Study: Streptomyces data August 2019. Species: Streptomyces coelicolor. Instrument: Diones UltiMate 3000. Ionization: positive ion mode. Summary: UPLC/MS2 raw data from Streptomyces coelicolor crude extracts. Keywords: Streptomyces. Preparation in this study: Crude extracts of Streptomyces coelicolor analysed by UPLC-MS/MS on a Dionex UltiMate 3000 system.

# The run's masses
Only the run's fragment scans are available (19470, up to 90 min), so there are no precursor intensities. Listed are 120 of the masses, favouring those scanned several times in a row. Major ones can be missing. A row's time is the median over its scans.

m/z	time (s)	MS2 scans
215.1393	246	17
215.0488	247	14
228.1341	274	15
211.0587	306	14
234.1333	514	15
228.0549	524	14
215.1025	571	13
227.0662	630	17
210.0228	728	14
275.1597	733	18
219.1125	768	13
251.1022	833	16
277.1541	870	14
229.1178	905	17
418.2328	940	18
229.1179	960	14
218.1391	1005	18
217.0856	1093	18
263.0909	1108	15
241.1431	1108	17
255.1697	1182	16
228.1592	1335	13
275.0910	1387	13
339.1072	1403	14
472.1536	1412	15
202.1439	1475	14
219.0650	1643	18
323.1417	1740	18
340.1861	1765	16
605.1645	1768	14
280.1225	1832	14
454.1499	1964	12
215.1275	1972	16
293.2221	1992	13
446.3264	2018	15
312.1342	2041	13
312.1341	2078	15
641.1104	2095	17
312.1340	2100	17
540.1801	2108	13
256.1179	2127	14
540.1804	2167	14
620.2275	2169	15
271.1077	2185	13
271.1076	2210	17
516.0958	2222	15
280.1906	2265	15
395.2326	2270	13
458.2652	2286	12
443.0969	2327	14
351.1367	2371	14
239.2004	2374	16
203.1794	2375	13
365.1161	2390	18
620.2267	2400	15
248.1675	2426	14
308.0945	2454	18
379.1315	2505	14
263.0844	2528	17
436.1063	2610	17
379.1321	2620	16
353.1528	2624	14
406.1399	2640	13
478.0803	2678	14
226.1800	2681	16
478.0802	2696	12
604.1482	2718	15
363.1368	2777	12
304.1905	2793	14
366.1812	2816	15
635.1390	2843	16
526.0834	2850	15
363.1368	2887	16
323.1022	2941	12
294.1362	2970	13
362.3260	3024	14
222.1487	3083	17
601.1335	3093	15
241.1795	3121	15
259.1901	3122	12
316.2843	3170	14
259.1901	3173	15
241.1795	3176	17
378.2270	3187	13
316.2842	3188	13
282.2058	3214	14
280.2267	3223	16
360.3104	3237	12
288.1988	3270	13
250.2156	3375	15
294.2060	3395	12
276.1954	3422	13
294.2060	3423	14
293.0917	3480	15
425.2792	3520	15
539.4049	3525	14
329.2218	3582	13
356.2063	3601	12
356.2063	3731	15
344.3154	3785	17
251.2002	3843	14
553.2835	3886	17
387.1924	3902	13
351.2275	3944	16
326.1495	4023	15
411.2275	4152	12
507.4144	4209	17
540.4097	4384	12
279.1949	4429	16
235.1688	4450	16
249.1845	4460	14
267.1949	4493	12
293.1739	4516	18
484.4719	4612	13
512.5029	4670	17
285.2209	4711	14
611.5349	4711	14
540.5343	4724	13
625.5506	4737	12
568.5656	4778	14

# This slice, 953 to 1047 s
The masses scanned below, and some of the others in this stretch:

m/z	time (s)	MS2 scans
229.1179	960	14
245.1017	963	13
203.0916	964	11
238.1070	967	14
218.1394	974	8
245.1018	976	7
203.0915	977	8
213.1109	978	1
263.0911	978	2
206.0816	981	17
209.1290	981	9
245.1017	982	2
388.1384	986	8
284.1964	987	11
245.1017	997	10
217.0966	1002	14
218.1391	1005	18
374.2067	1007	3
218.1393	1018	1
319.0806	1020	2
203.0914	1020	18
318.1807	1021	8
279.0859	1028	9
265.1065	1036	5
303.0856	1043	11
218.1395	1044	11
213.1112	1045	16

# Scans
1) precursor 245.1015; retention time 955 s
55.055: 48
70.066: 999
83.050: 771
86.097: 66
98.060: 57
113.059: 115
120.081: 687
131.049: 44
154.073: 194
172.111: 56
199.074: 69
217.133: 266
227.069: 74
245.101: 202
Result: Precursor loses C5H8O4 to 113.059, C6H10O5 to 83.050. Low-mass fragments fit 120.081 C8H10N+, 98.060 C5H8NO+, 86.097 C5H12N+, 83.050 C5H7O+, 70.066 C4H8N+. Commonly read as 120.081 (phenylalanine immonium), 70.066 (proline immonium), though other structures fit.

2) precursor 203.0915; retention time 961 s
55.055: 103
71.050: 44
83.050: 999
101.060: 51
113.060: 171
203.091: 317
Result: Ion C9H15O5+, likely [M+H]+ of C9H14O5; structure open. Likely class: Carboxylic acids and derivatives.
Annotated peaks:
203.091: C9H15O5+ (precursor)
113.060: C6H9O2+ loss of C3H6O3
101.060: C5H9O2+
83.050: C5H7O+
71.050: C4H7O+
55.055: C4H7+
Structure candidates, most likely first:
CC(=O)OCC12COC(C)(OC1)OC2 as [M+H]+, p=14%
[3-(acetyloxymethyl)oxetan-3-yl]methyl acetate, CC(=O)OCC1(COC(C)=O)COC1 as [M+H]+, p=14%
CC(=O)OCC(CO)(CO)COC(C)=O as [M+H-H2O]+, p=10%
other, p=62%

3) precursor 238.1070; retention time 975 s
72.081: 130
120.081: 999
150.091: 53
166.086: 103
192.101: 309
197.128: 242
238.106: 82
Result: Tentatively N-lactoyl-phenylalanine, CC(O)C(=O)NC(Cc1ccccc1)C(=O)O or a related isomer (C12H15NO4, [M+H]+). Likely class: Carboxylic acids and derivatives.
Annotated peaks:
238.106: C12H16NO4+ (precursor)
192.101: C11H14NO2+ loss of CH2O2
166.086: C9H12NO2+ loss of C3H4O2
150.091: C9H12NO+ loss of C3H4O3
120.081: C8H10N+
72.081: C4H10N+
Structure candidates for C12H15NO4 [M+H]+, most likely first:
N-lactoyl-phenylalanine, CC(O)C(=O)NC(Cc1ccccc1)C(=O)O, p=17%
3-hydroxypropionyl phenylalanine, O=C(CCO)NC(Cc1ccccc1)C(=O)O, p=4%
other, p=79%

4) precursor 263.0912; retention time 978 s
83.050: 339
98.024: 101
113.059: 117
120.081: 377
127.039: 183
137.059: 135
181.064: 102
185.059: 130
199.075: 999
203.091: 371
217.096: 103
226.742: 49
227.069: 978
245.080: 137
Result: Precursor loses H2O to 245.080, 2 H2O to 227.069, CH2O2 + H2O to 199.075. Low-mass fragments fit 120.081 C8H10N+, 98.024 C4H4NO2+, 83.050 C5H7O+. Commonly read as 120.081 (phenylalanine immonium), though other structures fit.

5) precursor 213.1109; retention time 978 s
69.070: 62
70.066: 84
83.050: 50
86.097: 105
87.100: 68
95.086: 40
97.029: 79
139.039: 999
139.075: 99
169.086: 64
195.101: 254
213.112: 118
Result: Precursor loses H2O to 195.101. Low-mass fragments fit 97.029 C5H5O2+, 83.050 C5H7O+, 70.066 C4H8N+, 69.070 C5H9+.

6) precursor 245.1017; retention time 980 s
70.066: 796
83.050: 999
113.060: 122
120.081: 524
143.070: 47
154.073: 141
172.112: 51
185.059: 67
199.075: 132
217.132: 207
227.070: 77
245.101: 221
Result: Candidate ion formulas, none certain: C12H13N4O2+, score 0.23. Precursor loses C5H8O4 to 113.060, C6H10O5 to 83.050. Low-mass fragments fit 120.081 C8H10N+, 113.060 C6H9O2+, 83.050 C5H7O+, 70.066 C4H8N+. Commonly read as 120.081 (phenylalanine immonium), 70.066 (proline immonium), though other structures fit.

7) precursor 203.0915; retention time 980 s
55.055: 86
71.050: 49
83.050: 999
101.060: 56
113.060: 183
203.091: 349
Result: Ion C9H15O5+, likely [M+H]+ of C9H14O5; structure open.
Annotated peaks:
203.091: C9H15O5+ (precursor)
113.060: C6H9O2+ loss of C3H6O3
101.060: C5H9O2+
83.050: C5H7O+
71.050: C4H7O+
55.055: C4H7+
Structure candidates, most likely first:
CC(=O)OCC12COC(C)(OC1)OC2 as [M+H]+, p=14%
[3-(acetyloxymethyl)oxetan-3-yl]methyl acetate, CC(=O)OCC1(COC(C)=O)COC1 as [M+H]+, p=14%
CC(=O)OCC(CO)(CO)COC(C)=O as [M+H-H2O]+, p=10%
other, p=62%

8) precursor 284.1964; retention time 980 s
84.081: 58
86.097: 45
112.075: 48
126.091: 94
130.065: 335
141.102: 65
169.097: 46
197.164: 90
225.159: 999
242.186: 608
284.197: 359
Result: Ion formula C14H26N3O3+; adduct and structure open. A better scan would help confirm this.
Annotated peaks:
284.197: C14H26N3O3+ (precursor)
242.186: C12H24N3O2+ loss of C2H2O
225.159: C12H21N2O2+ loss of C2H5NO
197.164: C11H21N2O+ loss of C3H5NO2
169.097: C8H13N2O2+
141.102: C7H13N2O+
130.065: C9H8N+
126.091: C7H12NO+
112.075: C6H10NO+
86.097: C5H12N+
84.081: C5H10N+
Structure candidates for C14H25N3O3 [M+H]+, most likely first:
CC(=O)NCCCCC1NC(=O)C(CC(C)C)NC1=O (in silico), p=12%
other, p=88%

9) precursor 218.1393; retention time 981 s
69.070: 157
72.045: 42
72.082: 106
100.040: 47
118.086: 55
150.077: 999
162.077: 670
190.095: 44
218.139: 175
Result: Ion C11H16N5+, likely [M+H]+ of C11H15N5; structure open. A better scan would help confirm this.
Annotated peaks:
218.139: C11H16N5+ (precursor)
162.077: C7H8N5+ loss of C4H8
150.077: C6H8N5+ loss of C5H8
72.082: C4H10N+
69.070: C5H9+
Structure candidates for C11H15N5 [M+H]+, most likely first:
9-methyl-N-(3-methylbut-2-enyl)purin-6-amine, CC(C)=CCNc1ncnc2c1ncn2C, p=34%
CC(C)=CCNc1ncnc2c1cnn2C, p=16%
N-methyl-N-(3-methylbut-2-enyl)-7H-purin-6-amine, CC(C)=CCN(C)c1ncnc2nc[nH]c12, p=3%
7-methyl-N-(3-methylbut-2-enyl)purin-6-amine, CC(C)=CCNc1ncnc2ncn(C)c12, p=3%
other, p=44%

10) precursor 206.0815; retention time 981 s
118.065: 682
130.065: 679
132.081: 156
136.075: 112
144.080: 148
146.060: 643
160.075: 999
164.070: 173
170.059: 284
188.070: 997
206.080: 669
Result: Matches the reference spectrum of Indolelactic acid. Formula C11H11NO3, ion [M+H]+, structure O=C(O)C(O)Cc1c[nH]c2ccccc12.
Annotated peaks:
206.080: C11H12NO3+ (precursor)
188.070: C11H10NO2+ loss of H2O
170.059: C11H8NO+ loss of 2 H2O
160.075: C10H10NO+ loss of CH2O2
146.060: C9H8NO+ loss of C2H4O2
144.080: C10H10N+ loss of CH2O3
132.081: C9H10N+ loss of C2H2O3
130.065: C9H8N+ indolylmethyl (quinolinium)
118.065: C8H8N+ loss of C3H4O3

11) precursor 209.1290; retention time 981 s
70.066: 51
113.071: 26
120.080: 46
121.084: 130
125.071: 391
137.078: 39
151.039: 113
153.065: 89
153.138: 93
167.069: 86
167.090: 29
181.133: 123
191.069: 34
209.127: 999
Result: Tentative composition C11H17N2O2+.
Annotated peaks:
209.127: C11H17N2O2+ (precursor)
181.133: C10H17N2O+ loss of CO
153.138: C9H17N2+ loss of C2O2
153.065: C7H9N2O2+ loss of C4H8
125.071: C6H9N2O+ loss of C5H8O
120.080: C8H10N+ loss of C3H7NO2
113.071: C5H9N2O+ loss of C6H8O
70.066: C4H8N+

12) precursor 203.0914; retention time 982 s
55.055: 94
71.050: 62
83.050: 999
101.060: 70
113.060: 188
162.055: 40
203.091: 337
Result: Ion C9H15O5+, likely [M+H]+ of C9H14O5; structure open.
Annotated peaks:
203.091: C9H15O5+ (precursor)
113.060: C6H9O2+ loss of C3H6O3
101.060: C5H9O2+
83.050: C5H7O+
71.050: C4H7O+
55.055: C4H7+
Structure candidates, most likely first:
CC(=O)OCC12COC(C)(OC1)OC2 as [M+H]+, p=14%
[3-(acetyloxymethyl)oxetan-3-yl]methyl acetate, CC(=O)OCC1(COC(C)=O)COC1 as [M+H]+, p=14%
CC(=O)OCC(CO)(CO)COC(C)=O as [M+H-H2O]+, p=10%
other, p=62%

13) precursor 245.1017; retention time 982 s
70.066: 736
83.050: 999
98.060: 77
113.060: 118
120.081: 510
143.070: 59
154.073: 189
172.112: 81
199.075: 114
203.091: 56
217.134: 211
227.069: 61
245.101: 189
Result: Precursor loses C5H8O4 to 113.060, C6H10O5 to 83.050. Low-mass fragments fit 120.081 C8H10N+, 98.060 C5H8NO+, 83.050 C5H7O+, 70.066 C4H8N+. Commonly read as 120.081 (phenylalanine immonium), 70.066 (proline immonium), though other structures fit.

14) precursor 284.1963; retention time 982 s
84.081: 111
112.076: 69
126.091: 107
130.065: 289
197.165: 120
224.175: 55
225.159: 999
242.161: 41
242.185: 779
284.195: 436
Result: Ion C14H26N3O3+, likely [M+H]+ of C14H25N3O3; structure open.
Annotated peaks:
284.195: C14H26N3O3+ (precursor)
242.185: C12H24N3O2+ loss of C2H2O
225.159: C12H21N2O2+ loss of C2H5NO
224.175: C12H22N3O+ loss of C2H4O2
197.165: C11H21N2O+ loss of C3H5NO2
130.065: C9H8N+
126.091: C7H12NO+
112.076: C6H10NO+
84.081: C5H10N+
Structure candidates for C14H25N3O3 [M+H]+, most likely first:
CC(=O)NCCCCC1NC(=O)C(CC(C)C)NC1=O (in silico), p=13%
other, p=87%

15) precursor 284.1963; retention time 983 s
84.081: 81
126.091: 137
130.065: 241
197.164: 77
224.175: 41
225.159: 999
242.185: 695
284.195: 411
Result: Ion C14H26N3O3+, likely [M+H]+ of C14H25N3O3; structure open.
Annotated peaks:
284.195: C14H26N3O3+ (precursor)
242.185: C12H24N3O2+ loss of C2H2O
225.159: C12H21N2O2+ loss of C2H5NO
224.175: C12H22N3O+ loss of C2H4O2
197.164: C11H21N2O+ loss of C3H5NO2
130.065: C9H8N+
126.091: C7H12NO+
84.081: C5H10N+
Structure candidates for C14H25N3O3 [M+H]+, most likely first:
CC(=O)NCCCCC1NC(=O)C(CC(C)C)NC1=O (in silico), p=13%
other, p=87%

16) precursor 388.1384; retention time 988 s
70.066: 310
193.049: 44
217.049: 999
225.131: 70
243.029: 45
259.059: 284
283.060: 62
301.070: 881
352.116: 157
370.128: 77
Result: Ion C20H22NO7+, likely [M+H]+ of C20H21NO7; structure open.
Annotated peaks:
370.128: C20H20NO6+ loss of H2O
352.116: C20H18NO5+ loss of 2 H2O
301.070: C16H13O6+ loss of C4H9NO
283.060: C16H11O5+
259.059: C14H11O5+
243.029: C13H7O5+
217.049: C12H9O4+
193.049: C10H9O4+
70.066: C4H8N+

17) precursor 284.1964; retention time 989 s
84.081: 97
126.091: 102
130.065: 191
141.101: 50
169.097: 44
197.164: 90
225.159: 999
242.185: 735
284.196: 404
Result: Ion C14H26N3O3+, likely [M+H]+ of C14H25N3O3; structure open.
Annotated peaks:
284.196: C14H26N3O3+ (precursor)
242.185: C12H24N3O2+ loss of C2H2O
225.159: C12H21N2O2+ loss of C2H5NO
197.164: C11H21N2O+ loss of C3H5NO2
169.097: C8H13N2O2+
141.101: C7H13N2O+
130.065: C9H8N+
126.091: C7H12NO+
84.081: C5H10N+
Structure candidates for C14H25N3O3 [M+H]+, most likely first:
CC(=O)NCCCCC1NC(=O)C(CC(C)C)NC1=O (in silico), p=13%
other, p=87%

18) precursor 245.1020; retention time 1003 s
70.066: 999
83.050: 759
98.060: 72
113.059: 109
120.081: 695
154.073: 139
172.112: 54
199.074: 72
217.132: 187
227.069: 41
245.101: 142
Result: Candidate ion formulas, none certain: C12H13N4O2+, score 0.31. Precursor loses C5H8O4 to 113.059, C6H10O5 to 83.050. Low-mass fragments fit 120.081 C8H10N+, 83.050 C5H7O+, 70.066 C4H8N+. Commonly read as 120.081 (phenylalanine immonium), 70.066 (proline immonium), though other structures fit.

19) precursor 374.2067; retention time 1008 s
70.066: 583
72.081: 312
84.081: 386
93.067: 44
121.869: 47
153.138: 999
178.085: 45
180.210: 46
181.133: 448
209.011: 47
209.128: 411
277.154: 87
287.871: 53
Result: Ion C20H28N3O4+, likely [M+H]+ of C20H27N3O4; structure open. Likely class: Carboxylic acids and derivatives.
Annotated peaks:
277.154: C15H21N2O3+ loss of C5H7NO
209.128: C11H17N2O2+
181.133: C10H17N2O+
178.085: C10H12NO2+
153.138: C9H17N2+
84.081: C5H10N+
72.081: C4H10N+
70.066: C4H8N+

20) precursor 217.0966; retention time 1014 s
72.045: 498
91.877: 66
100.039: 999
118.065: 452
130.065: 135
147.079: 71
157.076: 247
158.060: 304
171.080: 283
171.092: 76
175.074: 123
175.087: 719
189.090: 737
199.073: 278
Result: Tentatively N-Acetyl-beta-oxotryptamine, CC(=O)NCC(=O)c1c[nH]c2ccccc12 or a related isomer (C12H12N2O2, [M+H]+). Likely class: Indoles and derivatives.
Annotated peaks:
175.087: C10H11N2O+ loss of C2H2O
175.074: C11H11O2+ loss of CH2N2
171.092: C11H11N2+ loss of CH2O2
158.060: C10H8NO+ loss of C2H5NO
157.076: C10H9N2+ loss of C2H4O2
147.079: C10H11O+ loss of C2H2N2O
130.065: C9H8N+ loss of C3H5NO2
118.065: C8H8N+ loss of C4H5NO2
100.039: C4H6NO2+
72.045: C3H6NO+
Structure candidates for C12H12N2O2 [M+H]+, most likely first:
N-Acetyl-beta-oxotryptamine, CC(=O)NCC(=O)c1c[nH]c2ccccc12, p=44%
other, p=56%

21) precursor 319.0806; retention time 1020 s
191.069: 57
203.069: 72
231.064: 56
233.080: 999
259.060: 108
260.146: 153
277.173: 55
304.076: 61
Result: Ion C16H15O7+, likely [M+H]+ of C16H14O7; structure open.
Annotated peaks:
259.060: C14H11O5+ loss of C2H4O2
233.080: C13H13O4+ loss of C3H2O3
231.064: C13H11O4+ loss of C3H4O3
203.069: C12H11O3+
191.069: C11H11O3+
Structure candidates for C16H14O7 [M+H]+, most likely first:
SEK-4b, Cc1cc(O)cc2c1C(=O)CC(O)(Cc1cc(O)cc(=O)o1)O2, p=8%
CC1(O)CC(=O)c2c(Cc3cc(O)cc(=O)o3)cc(O)cc2O1, p=3%
other, p=89%

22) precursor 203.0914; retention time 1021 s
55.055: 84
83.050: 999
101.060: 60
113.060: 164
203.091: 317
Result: Ion C9H15O5+, likely [M+H]+ of C9H14O5; structure open.
Annotated peaks:
203.091: C9H15O5+ (precursor)
113.060: C6H9O2+ loss of C3H6O3
101.060: C5H9O2+
83.050: C5H7O+
55.055: C4H7+
Structure candidates, most likely first:
CC(=O)OCC12COC(C)(OC1)OC2 as [M+H]+, p=14%
[3-(acetyloxymethyl)oxetan-3-yl]methyl acetate, CC(=O)OCC1(COC(C)=O)COC1 as [M+H]+, p=14%
CC(=O)OCC(CO)(CO)COC(C)=O as [M+H-H2O]+, p=10%
other, p=62%

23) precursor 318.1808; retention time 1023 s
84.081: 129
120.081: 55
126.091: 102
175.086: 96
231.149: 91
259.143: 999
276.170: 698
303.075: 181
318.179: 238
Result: Ion C17H24N3O3+, likely [M+H]+ of C17H23N3O3; structure open.
Annotated peaks:
318.179: C17H24N3O3+ (precursor)
276.170: C15H22N3O2+ loss of C2H2O
259.143: C15H19N2O2+ loss of C2H5NO
231.149: C14H19N2O+ loss of C3H5NO2
175.086: C10H11N2O+
126.091: C7H12NO+
120.081: C8H10N+
84.081: C5H10N+
Structure candidates for C17H23N3O3 [M+H]+, most likely first:
CC(=O)NCCCCC1NC(=O)C(Cc2ccccc2)NC1=O (in silico), p=17%
other, p=83%

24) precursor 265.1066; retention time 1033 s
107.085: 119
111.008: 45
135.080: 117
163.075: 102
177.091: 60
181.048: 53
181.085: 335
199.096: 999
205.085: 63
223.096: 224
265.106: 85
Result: Ion formula C14H17O5+; adduct and structure open.
Annotated peaks:
265.106: C14H17O5+ (precursor)
223.096: C12H15O4+ loss of C2H2O
205.085: C12H13O3+ loss of C2H4O2
199.096: C10H15O4+ loss of C4H2O
181.085: C10H13O3+ loss of C4H4O2
181.048: C9H9O4+ loss of C5H8O
177.091: C11H13O2+ loss of C3H4O3
163.075: C10H11O2+
135.080: C9H11O+
111.008: C5H3O3+
107.085: C8H11+

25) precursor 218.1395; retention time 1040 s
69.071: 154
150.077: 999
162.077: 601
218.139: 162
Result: [M+H]+ of C11H15N5; best candidate, uncertain: 9-methyl-N-(3-methylbut-2-enyl)purin-6-amine, CC(C)=CCNc1ncnc2c1ncn2C.
Annotated peaks:
218.139: C11H16N5+ (precursor)
162.077: C7H8N5+ loss of C4H8
150.077: C6H8N5+ loss of C5H8
69.071: C5H9+
Structure candidates for C11H15N5 [M+H]+, most likely first:
9-methyl-N-(3-methylbut-2-enyl)purin-6-amine, CC(C)=CCNc1ncnc2c1ncn2C, p=50%
CC(C)=CCNc1ncnc2c1cnn2C, p=7%
7-methyl-N-(3-methylbut-2-enyl)purin-6-amine, CC(C)=CCNc1ncnc2ncn(C)c12, p=7%
other, p=36%

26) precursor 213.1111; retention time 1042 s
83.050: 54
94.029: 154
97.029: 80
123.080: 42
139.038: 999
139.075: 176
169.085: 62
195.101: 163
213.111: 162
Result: Ion C11H17O4+, likely [M+H]+ of C11H16O4; structure open.
Annotated peaks:
213.111: C11H17O4+ (precursor)
195.101: C11H15O3+ loss of H2O
169.085: C9H13O3+ loss of C2H4O
139.075: C8H11O2+ loss of C3H6O2
139.038: C7H7O3+ loss of C4H10O
123.080: C8H11O+ loss of C3H6O3
97.029: C5H5O2+
83.050: C5H7O+
Structure candidates for C11H16O4 [M+H]+, most likely first:
Germicidin O, Cc1c(C(C)C(C)O)oc(=O)c(C)c1O, p=22%
Germicidin N, CCc1c(O)cc(C(C)C(C)O)oc1=O, p=17%
other, p=61%

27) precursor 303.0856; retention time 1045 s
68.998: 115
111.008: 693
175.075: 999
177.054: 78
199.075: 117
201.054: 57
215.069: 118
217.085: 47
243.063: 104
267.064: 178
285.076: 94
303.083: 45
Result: Ion C16H15O6+, likely [M+H]+ of C16H14O6; structure open.
Annotated peaks:
303.083: C16H15O6+ (precursor)
285.076: C16H13O5+ loss of H2O
267.064: C16H11O4+ loss of 2 H2O
243.063: C14H11O4+ loss of C2H4O2
217.085: C13H13O3+ loss of C3H2O3
215.069: C13H11O3+ loss of C3H4O3
201.054: C12H9O3+
199.075: C13H11O2+
177.054: C10H9O3+
175.075: C11H11O2+
111.008: C5H3O3+
68.998: C3HO2+
Structure candidates for C16H14O6 [M+H]+, most likely first:
CC1(O)CC(=O)c2c(Cc3cc(O)cc(=O)o3)cccc2O1, p=16%
EM18, CC1(O)CC(=O)c2c(O)cccc2C1c1cc(=O)cc(O)o1, p=14%
Mutactin, Cc1cc(O)c2c(c1-c1cc(=O)cc(O)o1)CC(O)CC2=O, p=5%
Cc1cccc2c1C(=O)CC(O)(Cc1cc(=O)cc(O)o1)O2 (in silico), p=3%
other, p=62%

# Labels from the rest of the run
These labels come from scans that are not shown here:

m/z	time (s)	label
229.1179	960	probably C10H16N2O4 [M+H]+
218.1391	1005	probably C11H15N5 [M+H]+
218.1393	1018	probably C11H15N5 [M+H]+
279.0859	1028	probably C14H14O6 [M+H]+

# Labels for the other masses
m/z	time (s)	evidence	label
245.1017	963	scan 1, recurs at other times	unknown (perhaps background, or a peak's tail)
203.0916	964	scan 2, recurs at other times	probably C9H14O5 [M+H]+ (perhaps background, or a peak's tail)
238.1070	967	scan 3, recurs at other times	tentatively N-lactoyl-phenylalanine or an isomer, C12H15NO4 [M+H]+ (perhaps background, or a peak's tail)
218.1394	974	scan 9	probably C11H15N5 [M+H]+
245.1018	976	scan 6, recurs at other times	unknown (perhaps background, or a peak's tail)
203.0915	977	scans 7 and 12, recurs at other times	probably C9H14O5 [M+H]+ (perhaps background, or a peak's tail)
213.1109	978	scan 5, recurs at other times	unknown (perhaps background, or a peak's tail)
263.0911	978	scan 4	unknown
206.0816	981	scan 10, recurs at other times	putatively Indolelactic acid, C11H11NO3 [M+H]+ (perhaps background, or a peak's tail)
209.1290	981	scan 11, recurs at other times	tentatively C11H17N2O2+ (perhaps background, or a peak's tail)
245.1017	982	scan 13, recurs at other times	unknown (perhaps background, or a peak's tail)
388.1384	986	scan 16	probably C20H21NO7 [M+H]+
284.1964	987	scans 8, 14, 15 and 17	probably C14H25N3O3 [M+H]+
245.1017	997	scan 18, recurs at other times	unknown (perhaps background, or a peak's tail)
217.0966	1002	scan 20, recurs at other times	tentatively N-Acetyl-beta-oxotryptamine or an isomer, C12H12N2O2 [M+H]+ (perhaps background, or a peak's tail)
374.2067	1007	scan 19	probably C20H27N3O4 [M+H]+
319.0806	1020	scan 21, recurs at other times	probably C16H14O7 [M+H]+ (perhaps background, or a peak's tail)
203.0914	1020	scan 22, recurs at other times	probably C9H14O5 [M+H]+ (perhaps background, or a peak's tail)
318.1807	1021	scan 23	probably C17H23N3O3 [M+H]+
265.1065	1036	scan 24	C14H17O5+
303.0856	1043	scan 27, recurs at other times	probably C16H14O6 [M+H]+ (perhaps background, or a peak's tail)
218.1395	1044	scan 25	tentatively 9-methyl-N-(3-methylbut-2-enyl)purin-6-amine, C11H15N5 [M+H]+
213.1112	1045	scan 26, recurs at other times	probably C11H16O4 [M+H]+ (perhaps background, or a peak's tail)